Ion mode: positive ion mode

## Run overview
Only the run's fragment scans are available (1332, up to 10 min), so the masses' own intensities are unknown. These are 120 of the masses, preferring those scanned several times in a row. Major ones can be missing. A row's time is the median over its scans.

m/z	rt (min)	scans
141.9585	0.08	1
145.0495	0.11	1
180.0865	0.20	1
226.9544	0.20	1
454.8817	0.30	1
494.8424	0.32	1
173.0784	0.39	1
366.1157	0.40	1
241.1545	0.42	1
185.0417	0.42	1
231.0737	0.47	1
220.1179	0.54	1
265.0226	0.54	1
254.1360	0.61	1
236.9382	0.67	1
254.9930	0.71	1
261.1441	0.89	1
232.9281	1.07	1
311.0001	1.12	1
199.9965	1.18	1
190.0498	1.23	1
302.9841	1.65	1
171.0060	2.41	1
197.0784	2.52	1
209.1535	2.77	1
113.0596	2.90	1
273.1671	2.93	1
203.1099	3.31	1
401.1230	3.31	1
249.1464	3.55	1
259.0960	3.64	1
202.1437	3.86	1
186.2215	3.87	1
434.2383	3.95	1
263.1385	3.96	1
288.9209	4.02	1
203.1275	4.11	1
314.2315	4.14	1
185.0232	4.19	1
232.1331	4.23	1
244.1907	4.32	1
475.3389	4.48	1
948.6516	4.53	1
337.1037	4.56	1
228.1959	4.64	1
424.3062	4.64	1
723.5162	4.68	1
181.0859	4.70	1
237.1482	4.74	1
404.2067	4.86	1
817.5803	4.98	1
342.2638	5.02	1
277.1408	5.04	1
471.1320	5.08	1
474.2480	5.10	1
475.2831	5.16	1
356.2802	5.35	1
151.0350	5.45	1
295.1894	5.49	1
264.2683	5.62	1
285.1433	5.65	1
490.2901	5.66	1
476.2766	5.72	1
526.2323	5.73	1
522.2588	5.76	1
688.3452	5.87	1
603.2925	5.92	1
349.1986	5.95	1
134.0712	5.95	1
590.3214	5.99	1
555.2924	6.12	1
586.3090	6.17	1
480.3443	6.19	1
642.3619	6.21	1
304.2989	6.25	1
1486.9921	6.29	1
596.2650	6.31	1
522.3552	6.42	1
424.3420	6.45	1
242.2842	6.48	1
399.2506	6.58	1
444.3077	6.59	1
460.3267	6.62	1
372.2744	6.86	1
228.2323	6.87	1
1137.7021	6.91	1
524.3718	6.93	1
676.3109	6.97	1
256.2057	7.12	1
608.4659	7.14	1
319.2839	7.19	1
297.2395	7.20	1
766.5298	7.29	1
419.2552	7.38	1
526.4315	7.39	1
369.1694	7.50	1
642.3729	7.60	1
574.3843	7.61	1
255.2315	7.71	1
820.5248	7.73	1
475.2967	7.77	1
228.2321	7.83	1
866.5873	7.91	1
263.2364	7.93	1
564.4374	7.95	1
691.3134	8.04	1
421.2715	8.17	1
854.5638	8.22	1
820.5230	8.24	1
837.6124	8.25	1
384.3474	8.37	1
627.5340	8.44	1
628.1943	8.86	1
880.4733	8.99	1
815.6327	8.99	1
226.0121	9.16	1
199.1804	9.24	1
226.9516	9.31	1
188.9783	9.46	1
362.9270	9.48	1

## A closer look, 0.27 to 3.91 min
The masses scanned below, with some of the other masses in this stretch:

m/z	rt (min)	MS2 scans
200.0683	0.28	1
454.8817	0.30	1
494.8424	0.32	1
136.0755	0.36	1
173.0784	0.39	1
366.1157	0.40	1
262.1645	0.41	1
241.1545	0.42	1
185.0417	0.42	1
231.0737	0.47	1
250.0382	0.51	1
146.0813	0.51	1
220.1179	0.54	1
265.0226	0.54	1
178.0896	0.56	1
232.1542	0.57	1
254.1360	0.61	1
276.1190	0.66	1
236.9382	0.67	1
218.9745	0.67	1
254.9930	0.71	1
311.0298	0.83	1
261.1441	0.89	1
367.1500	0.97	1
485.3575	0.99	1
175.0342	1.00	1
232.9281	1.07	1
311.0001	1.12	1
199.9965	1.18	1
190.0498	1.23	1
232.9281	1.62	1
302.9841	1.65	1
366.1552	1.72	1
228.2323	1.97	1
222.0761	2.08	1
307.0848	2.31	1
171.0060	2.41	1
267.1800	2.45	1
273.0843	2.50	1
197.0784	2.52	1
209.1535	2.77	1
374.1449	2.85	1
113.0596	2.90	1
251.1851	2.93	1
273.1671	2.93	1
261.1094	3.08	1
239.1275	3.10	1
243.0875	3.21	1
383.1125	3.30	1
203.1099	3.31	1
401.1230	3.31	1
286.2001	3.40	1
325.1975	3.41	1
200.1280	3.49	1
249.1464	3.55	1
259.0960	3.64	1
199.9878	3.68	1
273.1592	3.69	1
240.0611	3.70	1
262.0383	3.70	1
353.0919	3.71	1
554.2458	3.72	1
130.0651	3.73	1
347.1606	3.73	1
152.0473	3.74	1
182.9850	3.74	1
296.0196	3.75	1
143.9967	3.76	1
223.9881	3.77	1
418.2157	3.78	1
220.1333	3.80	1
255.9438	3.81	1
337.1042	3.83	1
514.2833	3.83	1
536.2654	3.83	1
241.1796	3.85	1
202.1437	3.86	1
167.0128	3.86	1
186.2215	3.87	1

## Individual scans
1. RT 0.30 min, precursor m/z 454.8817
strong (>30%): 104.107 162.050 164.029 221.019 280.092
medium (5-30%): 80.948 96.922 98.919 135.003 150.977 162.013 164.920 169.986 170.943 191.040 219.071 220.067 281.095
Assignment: Low-mass fragments fit 104.107 C5H14NO+. Formula: undetermined. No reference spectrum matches.

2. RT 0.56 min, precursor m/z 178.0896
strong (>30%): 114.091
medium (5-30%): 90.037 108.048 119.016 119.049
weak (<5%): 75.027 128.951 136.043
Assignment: Best ion formula, uncertain: C7H16NO2S+.
Annotated peaks: 75.027 C3H7S+; 90.037 C3H8NS+ loss of C4H8O2; 108.048 C3H10NOS+ loss of C4H6O; 114.091 C6H12NO+ loss of CH4OS; 119.016 C4H7O2S+ loss of C3H9N; 136.043 C4H10NO2S+ loss of C3H6

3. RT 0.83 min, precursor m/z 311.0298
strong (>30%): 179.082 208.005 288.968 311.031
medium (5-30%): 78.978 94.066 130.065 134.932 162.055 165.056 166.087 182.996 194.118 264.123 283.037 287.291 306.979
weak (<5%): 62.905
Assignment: Formula: undetermined. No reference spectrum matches.

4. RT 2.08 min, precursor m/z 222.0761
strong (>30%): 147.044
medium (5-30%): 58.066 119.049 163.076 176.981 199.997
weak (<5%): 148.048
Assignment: Ion formula C11H12NO4+; adduct and structure open.
Annotated peaks: 58.066 C3H8N+; 119.049 C8H7O+; 147.044 C9H7O2+ loss of C2H5NO2; 163.076 C10H11O2+ loss of CHNO2

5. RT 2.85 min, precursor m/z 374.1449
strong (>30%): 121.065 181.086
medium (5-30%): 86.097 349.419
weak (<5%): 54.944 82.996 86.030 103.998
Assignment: Ranked ion formulas (unconfirmed): C16H24NO9+ 0.76. Under C16H24NO9+: assigned product ions: 181.086 C10H13O3+, 121.065 C8H9O+. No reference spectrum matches.

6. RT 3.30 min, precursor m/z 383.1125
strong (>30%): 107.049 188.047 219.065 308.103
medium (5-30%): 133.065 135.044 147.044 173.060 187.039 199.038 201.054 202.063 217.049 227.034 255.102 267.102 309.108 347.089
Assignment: Best ion formula, uncertain: C21H19O7+.
Annotated peaks: 107.049 C7H7O+; 133.065 C9H9O+; 135.044 C8H7O2+; 147.044 C9H7O2+; 173.060 C11H9O2+; 187.039 C11H7O3+; 188.047 C11H8O3+•; 199.038 C12H7O3+; 201.054 C12H9O3+; 202.063 C12H10O3+•; 217.049 C12H9O4+; 219.065 C12H11O4+; 227.034 C13H7O4+; 255.102 C16H15O3+; 267.102 C17H15O3+; 308.103 C19H16O4+•

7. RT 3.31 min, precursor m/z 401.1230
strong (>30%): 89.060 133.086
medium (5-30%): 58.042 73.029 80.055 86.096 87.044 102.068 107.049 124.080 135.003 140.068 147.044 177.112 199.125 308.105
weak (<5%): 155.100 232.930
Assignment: Low-mass fragments fit 133.086 C6H13O3+, 107.049 C7H7O+, 89.060 C4H9O2+, 87.044 C4H7O2+, 86.096 C5H12N+, 73.029 C3H5O2+. Formula: undetermined. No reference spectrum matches.

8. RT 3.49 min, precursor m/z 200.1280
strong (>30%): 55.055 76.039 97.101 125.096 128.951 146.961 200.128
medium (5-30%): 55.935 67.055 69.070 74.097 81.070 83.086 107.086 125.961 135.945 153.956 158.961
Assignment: Ion formula C10H18NO3+; adduct and structure open. Likely class: Carboxylic acids and derivatives.
Annotated peaks: 55.055 C4H7+; 67.055 C5H7+; 69.070 C5H9+; 74.097 C4H12N+; 76.039 C2H6NO2+; 81.070 C6H9+; 83.086 C6H11+; 97.101 C7H13+; 107.086 C8H11+ loss of C2H7NO3; 125.096 C8H13O+ loss of C2H5NO2; 200.128 C10H18NO3+ (precursor)

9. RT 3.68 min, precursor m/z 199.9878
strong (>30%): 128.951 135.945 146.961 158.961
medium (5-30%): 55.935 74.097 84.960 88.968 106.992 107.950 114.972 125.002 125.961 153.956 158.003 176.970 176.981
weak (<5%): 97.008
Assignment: Reads as inorganic or metal-containing ion.

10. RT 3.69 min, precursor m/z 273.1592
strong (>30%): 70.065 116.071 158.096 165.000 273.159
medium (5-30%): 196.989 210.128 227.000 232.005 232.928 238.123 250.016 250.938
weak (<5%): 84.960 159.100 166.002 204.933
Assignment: Best ion formula, uncertain: C16H21N2O2+.
Annotated peaks: 70.065 C4H8N+; 116.071 C5H10NO2+; 158.096 C11H12N+; 210.128 C15H16N+ loss of CH5NO2; 238.123 C16H16NO+ loss of H2O + NH3; 273.159 C16H21N2O2+ (precursor)

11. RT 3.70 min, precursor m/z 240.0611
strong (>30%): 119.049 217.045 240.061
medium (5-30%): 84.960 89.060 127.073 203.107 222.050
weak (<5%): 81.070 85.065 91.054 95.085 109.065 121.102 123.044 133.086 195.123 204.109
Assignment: Losses from the precursor: H2O to 222.050. Low-mass fragments fit 89.060 C4H9O2+. Formula: undetermined. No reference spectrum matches.

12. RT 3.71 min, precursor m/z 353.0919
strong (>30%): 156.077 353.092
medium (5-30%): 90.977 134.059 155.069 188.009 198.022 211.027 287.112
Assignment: C14H17N4O5S+; most likely C14H16N4O5S as [M+H]+. No structure assigned. Likely class: Benzene and substituted derivatives.
Candidates for C14H16N4O5S [M+H]+, with the chance of each: COc1cc(NS(=O)(=O)c2ccc(NC(C)=O)cc2)nc(OC)n1, p=0.47; N4-Acetylsulfadimethoxine, COc1cc(OC)nc(NS(=O)(=O)c2ccc(NC(C)=O)cc2)n1, p=0.13; N4-Acetylsulfadoxine, COc1ncnc(NS(=O)(=O)c2ccc(NC(C)=O)cc2)c1OC, p=0.04; something else, p=0.36
Annotated peaks: 134.059 C8H8NO+; 155.069 C6H9N3O2+•; 156.077 C6H10N3O2+; 198.022 C8H8NO3S+; 353.092 C14H17N4O5S+ (precursor)

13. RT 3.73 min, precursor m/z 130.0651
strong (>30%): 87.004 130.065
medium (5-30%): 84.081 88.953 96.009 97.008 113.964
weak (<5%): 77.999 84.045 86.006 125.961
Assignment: Best ion formula, uncertain: C9H8N+. Possibly formed in the source. Some main peaks are unassigned, so the spectrum may be mixed.

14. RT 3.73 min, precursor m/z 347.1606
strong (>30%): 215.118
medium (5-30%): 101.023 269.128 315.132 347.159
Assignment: C18H23N2O5+; most likely C18H22N2O5 as [M+H]+. No structure assigned.
Annotated peaks: 101.023 C4H5O3+; 215.118 C13H15N2O+; 269.128 C16H17N2O2+ loss of C2H6O3; 347.159 C18H23N2O5+ (precursor)

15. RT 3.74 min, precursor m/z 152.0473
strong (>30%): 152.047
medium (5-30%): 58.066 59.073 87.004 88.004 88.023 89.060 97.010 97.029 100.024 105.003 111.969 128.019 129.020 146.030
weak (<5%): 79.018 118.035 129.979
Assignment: Best ion formula, uncertain: C6H11KNO+. This ion alone may not settle the call.

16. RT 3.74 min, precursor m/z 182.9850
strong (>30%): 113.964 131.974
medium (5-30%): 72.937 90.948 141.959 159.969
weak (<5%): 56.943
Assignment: Reads as inorganic or metal-containing ion.

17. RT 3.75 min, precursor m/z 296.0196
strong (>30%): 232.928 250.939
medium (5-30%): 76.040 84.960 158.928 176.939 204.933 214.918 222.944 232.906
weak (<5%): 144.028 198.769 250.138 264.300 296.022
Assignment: Reads as inorganic or metal-containing ion.

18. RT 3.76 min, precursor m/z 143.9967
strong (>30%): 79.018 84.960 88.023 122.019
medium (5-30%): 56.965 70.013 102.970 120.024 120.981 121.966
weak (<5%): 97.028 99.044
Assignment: Reads as inorganic or metal-containing ion. A better scan would help confirm this.

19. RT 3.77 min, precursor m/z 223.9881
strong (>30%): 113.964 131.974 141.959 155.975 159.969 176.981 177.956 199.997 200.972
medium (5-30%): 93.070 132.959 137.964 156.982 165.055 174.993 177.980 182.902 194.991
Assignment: Reads as inorganic or metal-containing ion.

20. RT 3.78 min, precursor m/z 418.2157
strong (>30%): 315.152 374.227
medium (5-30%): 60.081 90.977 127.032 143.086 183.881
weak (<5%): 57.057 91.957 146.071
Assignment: Losses from the precursor: CO2 to 374.227. Ranked ion formulas (unconfirmed): C22H32N3O3S+ 0.64. If right, neutral C22H31N3O3S, [M+H]+. Under C22H32N3O3S+: peaks explained: 374.227 C21H32N3OS+, 315.152 C18H23N2OS+, 146.071 C8H8N3+, 143.086 C11H11+, 127.032 C5H7N2S+, 60.081 C3H10N+. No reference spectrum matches.

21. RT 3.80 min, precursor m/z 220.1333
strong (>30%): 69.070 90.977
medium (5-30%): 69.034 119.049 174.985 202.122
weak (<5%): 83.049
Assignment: C13H18NO2+; most likely C13H17NO2 as [M+H]+. No structure assigned. Some main peaks are unassigned, so the spectrum may be mixed.

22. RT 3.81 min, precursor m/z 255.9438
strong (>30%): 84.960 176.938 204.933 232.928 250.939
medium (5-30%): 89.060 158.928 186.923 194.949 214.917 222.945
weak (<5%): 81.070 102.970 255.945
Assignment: Reads as inorganic or metal-containing ion.

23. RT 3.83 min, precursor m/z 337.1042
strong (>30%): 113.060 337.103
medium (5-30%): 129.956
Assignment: Likely Diethylene glycol dibenzoate, O=C(OCCOCCOC(=O)c1ccccc1)c1ccccc1 (C18H18O5, [M+Na]+). This ion alone may not settle the call.
Annotated peaks: 113.060 C6H9O2+; 337.103 C18H18NaO5+ (precursor)

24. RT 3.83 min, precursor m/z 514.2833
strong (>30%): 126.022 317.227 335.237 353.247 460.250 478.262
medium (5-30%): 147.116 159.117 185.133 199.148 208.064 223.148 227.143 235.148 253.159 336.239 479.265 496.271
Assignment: [M+H]+ of C26H43NO7S; best candidate, uncertain: 7-oxo-taurodeoxycholate, CC(CCC(=O)NCCS(=O)(=O)O)C1CCC2C3C(=O)CC4CC(O)CCC4(C)C3CC(O)C12C. Likely class: Steroids and steroid derivatives.
Candidates for C26H43NO7S [M+H]+, with the chance of each: 7-oxo-taurodeoxycholate, CC(CCC(=O)NCCS(=O)(=O)O)C1CCC2C3C(=O)CC4CC(O)CCC4(C)C3CC(O)C12C, p=0.53; something else, p=0.47
Annotated peaks: 126.022 C2H8NO3S+; 147.116 C11H15+; 159.117 C12H15+; 185.133 C14H17+; 199.148 C15H19+; 208.064 C7H14NO4S+; 223.148 C17H19+; 227.143 C16H19O+; 235.148 C18H19+; 253.159 C18H21O+; 317.227 C24H29+; 335.237 C24H31O+; 353.247 C24H33O2+; 460.250 C26H38NO4S+ loss of 3 H2O; 478.262 C26H40NO5S+ loss of 2 H2O

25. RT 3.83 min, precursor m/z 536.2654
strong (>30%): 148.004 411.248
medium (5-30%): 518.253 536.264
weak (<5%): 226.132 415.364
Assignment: Comes out with scan 24, and the two masses fit one molecule, C26H43NO7S, as [M+H]+ there and [M+Na]+ here. Going by this scan only: [M+Na]+ of C26H43NO7S; a weak lead is CC(CCC(=O)NCCS(=O)(=O)O)C1CCC2C3C(O)CC4CC(O)CCC4(C)C3CC(=O)C12C or something close to it. Likely class: Steroids and steroid derivatives.
Annotated peaks: 518.253 C26H41NNaO6S+ loss of H2O; 536.264 C26H43NNaO7S+ (precursor)

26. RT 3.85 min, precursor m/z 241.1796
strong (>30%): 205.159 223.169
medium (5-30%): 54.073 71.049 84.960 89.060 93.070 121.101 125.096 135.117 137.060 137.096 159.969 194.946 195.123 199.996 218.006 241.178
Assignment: Ion formula C14H25O3+; adduct and structure open.
Annotated peaks: 71.049 C4H7O+; 93.070 C7H9+; 121.101 C9H13+; 125.096 C8H13O+; 135.117 C10H15+; 137.096 C9H13O+; 205.159 C14H21O+ loss of 2 H2O; 223.169 C14H23O2+ loss of H2O; 241.178 C14H25O3+ (precursor)

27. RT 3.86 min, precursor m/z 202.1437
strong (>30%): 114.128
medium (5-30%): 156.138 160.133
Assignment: Likely N-Acetylaminooctanoic acid, CCCCCCC(NC(C)=O)C(=O)O (C10H19NO3, [M+H]+). Likely class: Carboxylic acids and derivatives.
Candidates for C10H19NO3 [M+H]+, with the chance of each: N-Acetylaminooctanoic acid, CCCCCCC(NC(C)=O)C(=O)O, p=0.73; something else, p=0.27
Annotated peaks: 114.128 C7H16N+ loss of C3H4O3; 156.138 C9H18NO+ loss of CH2O2; 160.133 C8H18NO2+ loss of C2H2O

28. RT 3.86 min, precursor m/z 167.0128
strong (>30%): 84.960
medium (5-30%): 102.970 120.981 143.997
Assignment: Reads as inorganic or metal-containing ion.

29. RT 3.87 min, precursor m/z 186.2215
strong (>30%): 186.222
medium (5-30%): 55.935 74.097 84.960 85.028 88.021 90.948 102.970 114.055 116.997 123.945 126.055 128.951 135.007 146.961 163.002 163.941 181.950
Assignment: Best ion formula, uncertain: C12H28N+. This spectrum alone may not be enough to confirm it.

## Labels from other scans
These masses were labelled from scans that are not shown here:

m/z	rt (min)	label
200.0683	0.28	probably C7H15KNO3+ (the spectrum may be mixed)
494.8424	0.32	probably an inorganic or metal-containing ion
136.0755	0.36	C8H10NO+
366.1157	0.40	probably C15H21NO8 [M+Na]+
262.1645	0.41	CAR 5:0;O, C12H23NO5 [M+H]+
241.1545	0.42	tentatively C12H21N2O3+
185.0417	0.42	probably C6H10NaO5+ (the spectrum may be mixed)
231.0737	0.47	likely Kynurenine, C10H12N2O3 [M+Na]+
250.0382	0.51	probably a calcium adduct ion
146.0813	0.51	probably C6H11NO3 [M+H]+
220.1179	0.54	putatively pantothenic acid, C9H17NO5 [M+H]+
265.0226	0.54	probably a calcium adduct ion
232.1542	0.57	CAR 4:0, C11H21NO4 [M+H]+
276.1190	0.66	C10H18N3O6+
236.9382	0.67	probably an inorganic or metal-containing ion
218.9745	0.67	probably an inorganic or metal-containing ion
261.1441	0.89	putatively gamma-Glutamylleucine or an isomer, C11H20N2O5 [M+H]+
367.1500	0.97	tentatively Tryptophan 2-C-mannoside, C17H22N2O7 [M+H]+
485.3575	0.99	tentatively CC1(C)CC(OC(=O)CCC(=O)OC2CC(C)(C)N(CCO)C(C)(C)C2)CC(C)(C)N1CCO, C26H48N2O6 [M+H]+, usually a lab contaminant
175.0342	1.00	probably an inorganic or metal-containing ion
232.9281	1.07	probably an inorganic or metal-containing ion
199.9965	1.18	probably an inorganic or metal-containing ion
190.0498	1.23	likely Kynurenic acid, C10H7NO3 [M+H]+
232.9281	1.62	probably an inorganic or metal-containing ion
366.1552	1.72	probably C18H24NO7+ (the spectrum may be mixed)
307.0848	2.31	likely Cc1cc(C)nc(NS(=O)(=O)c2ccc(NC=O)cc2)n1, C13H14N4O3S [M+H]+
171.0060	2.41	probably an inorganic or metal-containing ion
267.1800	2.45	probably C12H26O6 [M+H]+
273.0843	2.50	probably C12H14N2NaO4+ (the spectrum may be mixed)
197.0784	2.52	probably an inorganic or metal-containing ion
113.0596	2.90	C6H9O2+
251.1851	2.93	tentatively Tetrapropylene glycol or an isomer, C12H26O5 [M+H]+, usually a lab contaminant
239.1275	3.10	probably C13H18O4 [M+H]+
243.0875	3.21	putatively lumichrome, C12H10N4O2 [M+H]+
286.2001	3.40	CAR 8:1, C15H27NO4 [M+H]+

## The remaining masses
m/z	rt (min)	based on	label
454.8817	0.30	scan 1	unknown
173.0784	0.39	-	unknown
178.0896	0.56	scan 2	tentatively C7H16NO2S+
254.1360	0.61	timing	probably [M+Na]+ of the molecule that gives 232.1542 (CAR 4:0)
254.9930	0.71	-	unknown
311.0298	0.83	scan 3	unknown
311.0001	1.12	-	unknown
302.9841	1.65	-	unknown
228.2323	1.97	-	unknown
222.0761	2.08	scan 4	C11H12NO4+
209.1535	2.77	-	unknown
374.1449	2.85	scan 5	unknown
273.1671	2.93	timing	probably [M+Na]+ of the molecule that gives 251.1851 (tentatively Tetrapropylene glycol or an isomer), usually a lab contaminant
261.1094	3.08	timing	probably [M+Na]+ of the molecule that gives 239.1275 (C13H18O4)
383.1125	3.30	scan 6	tentatively C21H19O7+
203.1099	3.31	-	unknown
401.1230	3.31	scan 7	unknown
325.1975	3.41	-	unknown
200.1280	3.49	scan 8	C10H18NO3+
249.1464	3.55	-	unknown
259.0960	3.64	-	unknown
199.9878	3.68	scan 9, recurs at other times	probably an inorganic or metal-containing ion (perhaps background, or a peak's tail)
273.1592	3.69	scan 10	tentatively C16H21N2O2+
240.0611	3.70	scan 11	unknown
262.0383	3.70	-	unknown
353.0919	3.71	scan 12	probably C14H16N4O5S [M+H]+
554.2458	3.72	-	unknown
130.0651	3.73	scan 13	tentatively C9H8N+ (the spectrum may be mixed)
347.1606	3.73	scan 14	probably C18H22N2O5 [M+H]+
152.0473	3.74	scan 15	tentatively C6H11KNO+
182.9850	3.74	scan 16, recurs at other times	probably an inorganic or metal-containing ion (perhaps background, or a peak's tail)
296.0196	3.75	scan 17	probably an inorganic or metal-containing ion
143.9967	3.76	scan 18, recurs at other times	probably an inorganic or metal-containing ion (perhaps background, or a peak's tail)
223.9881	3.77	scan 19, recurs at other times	probably an inorganic or metal-containing ion (perhaps background, or a peak's tail)
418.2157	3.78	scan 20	unknown
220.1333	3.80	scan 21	probably C13H17NO2 [M+H]+ (the spectrum may be mixed)
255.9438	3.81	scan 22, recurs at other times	probably an inorganic or metal-containing ion (perhaps background, or a peak's tail)
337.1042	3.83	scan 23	likely Diethylene glycol dibenzoate, C18H18O5 [M+Na]+, usually a lab contaminant
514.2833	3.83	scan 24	tentatively 7-oxo-taurodeoxycholate, C26H43NO7S [M+H]+
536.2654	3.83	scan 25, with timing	tentatively CC(CCC(=O)NCCS(=O)(=O)O)C1CCC2C3C(O)CC4CC(O)CCC4(C)C3CC(=O)C12C or an isomer, C26H43NO7S [M+Na]+, though it may just be [M+Na]+ of the molecule that gives 514.2833 (tentatively 7-oxo-taurodeoxycholate)
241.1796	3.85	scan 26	C14H25O3+
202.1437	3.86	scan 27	likely N-Acetylaminooctanoic acid, C10H19NO3 [M+H]+
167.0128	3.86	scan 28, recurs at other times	probably an inorganic or metal-containing ion (perhaps background, or a peak's tail)
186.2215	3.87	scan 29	tentatively C12H28N+

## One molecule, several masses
- At 0.57 min, 2 masses probably come from one molecule, CAR 4:0 (C11H21NO4): 232.1542 [M+H]+ and 254.1360 [M+Na]+.
- At 2.93 min, 2 masses probably come from one molecule, tentatively Tetrapropylene glycol or an isomer (C12H26O5), usually a lab contaminant: 251.1851 [M+H]+ and 273.1671 [M+Na]+.
- At 3.10 min, 2 masses probably come from one molecule, C13H18O4: 239.1275 [M+H]+ and 261.1094 [M+Na]+.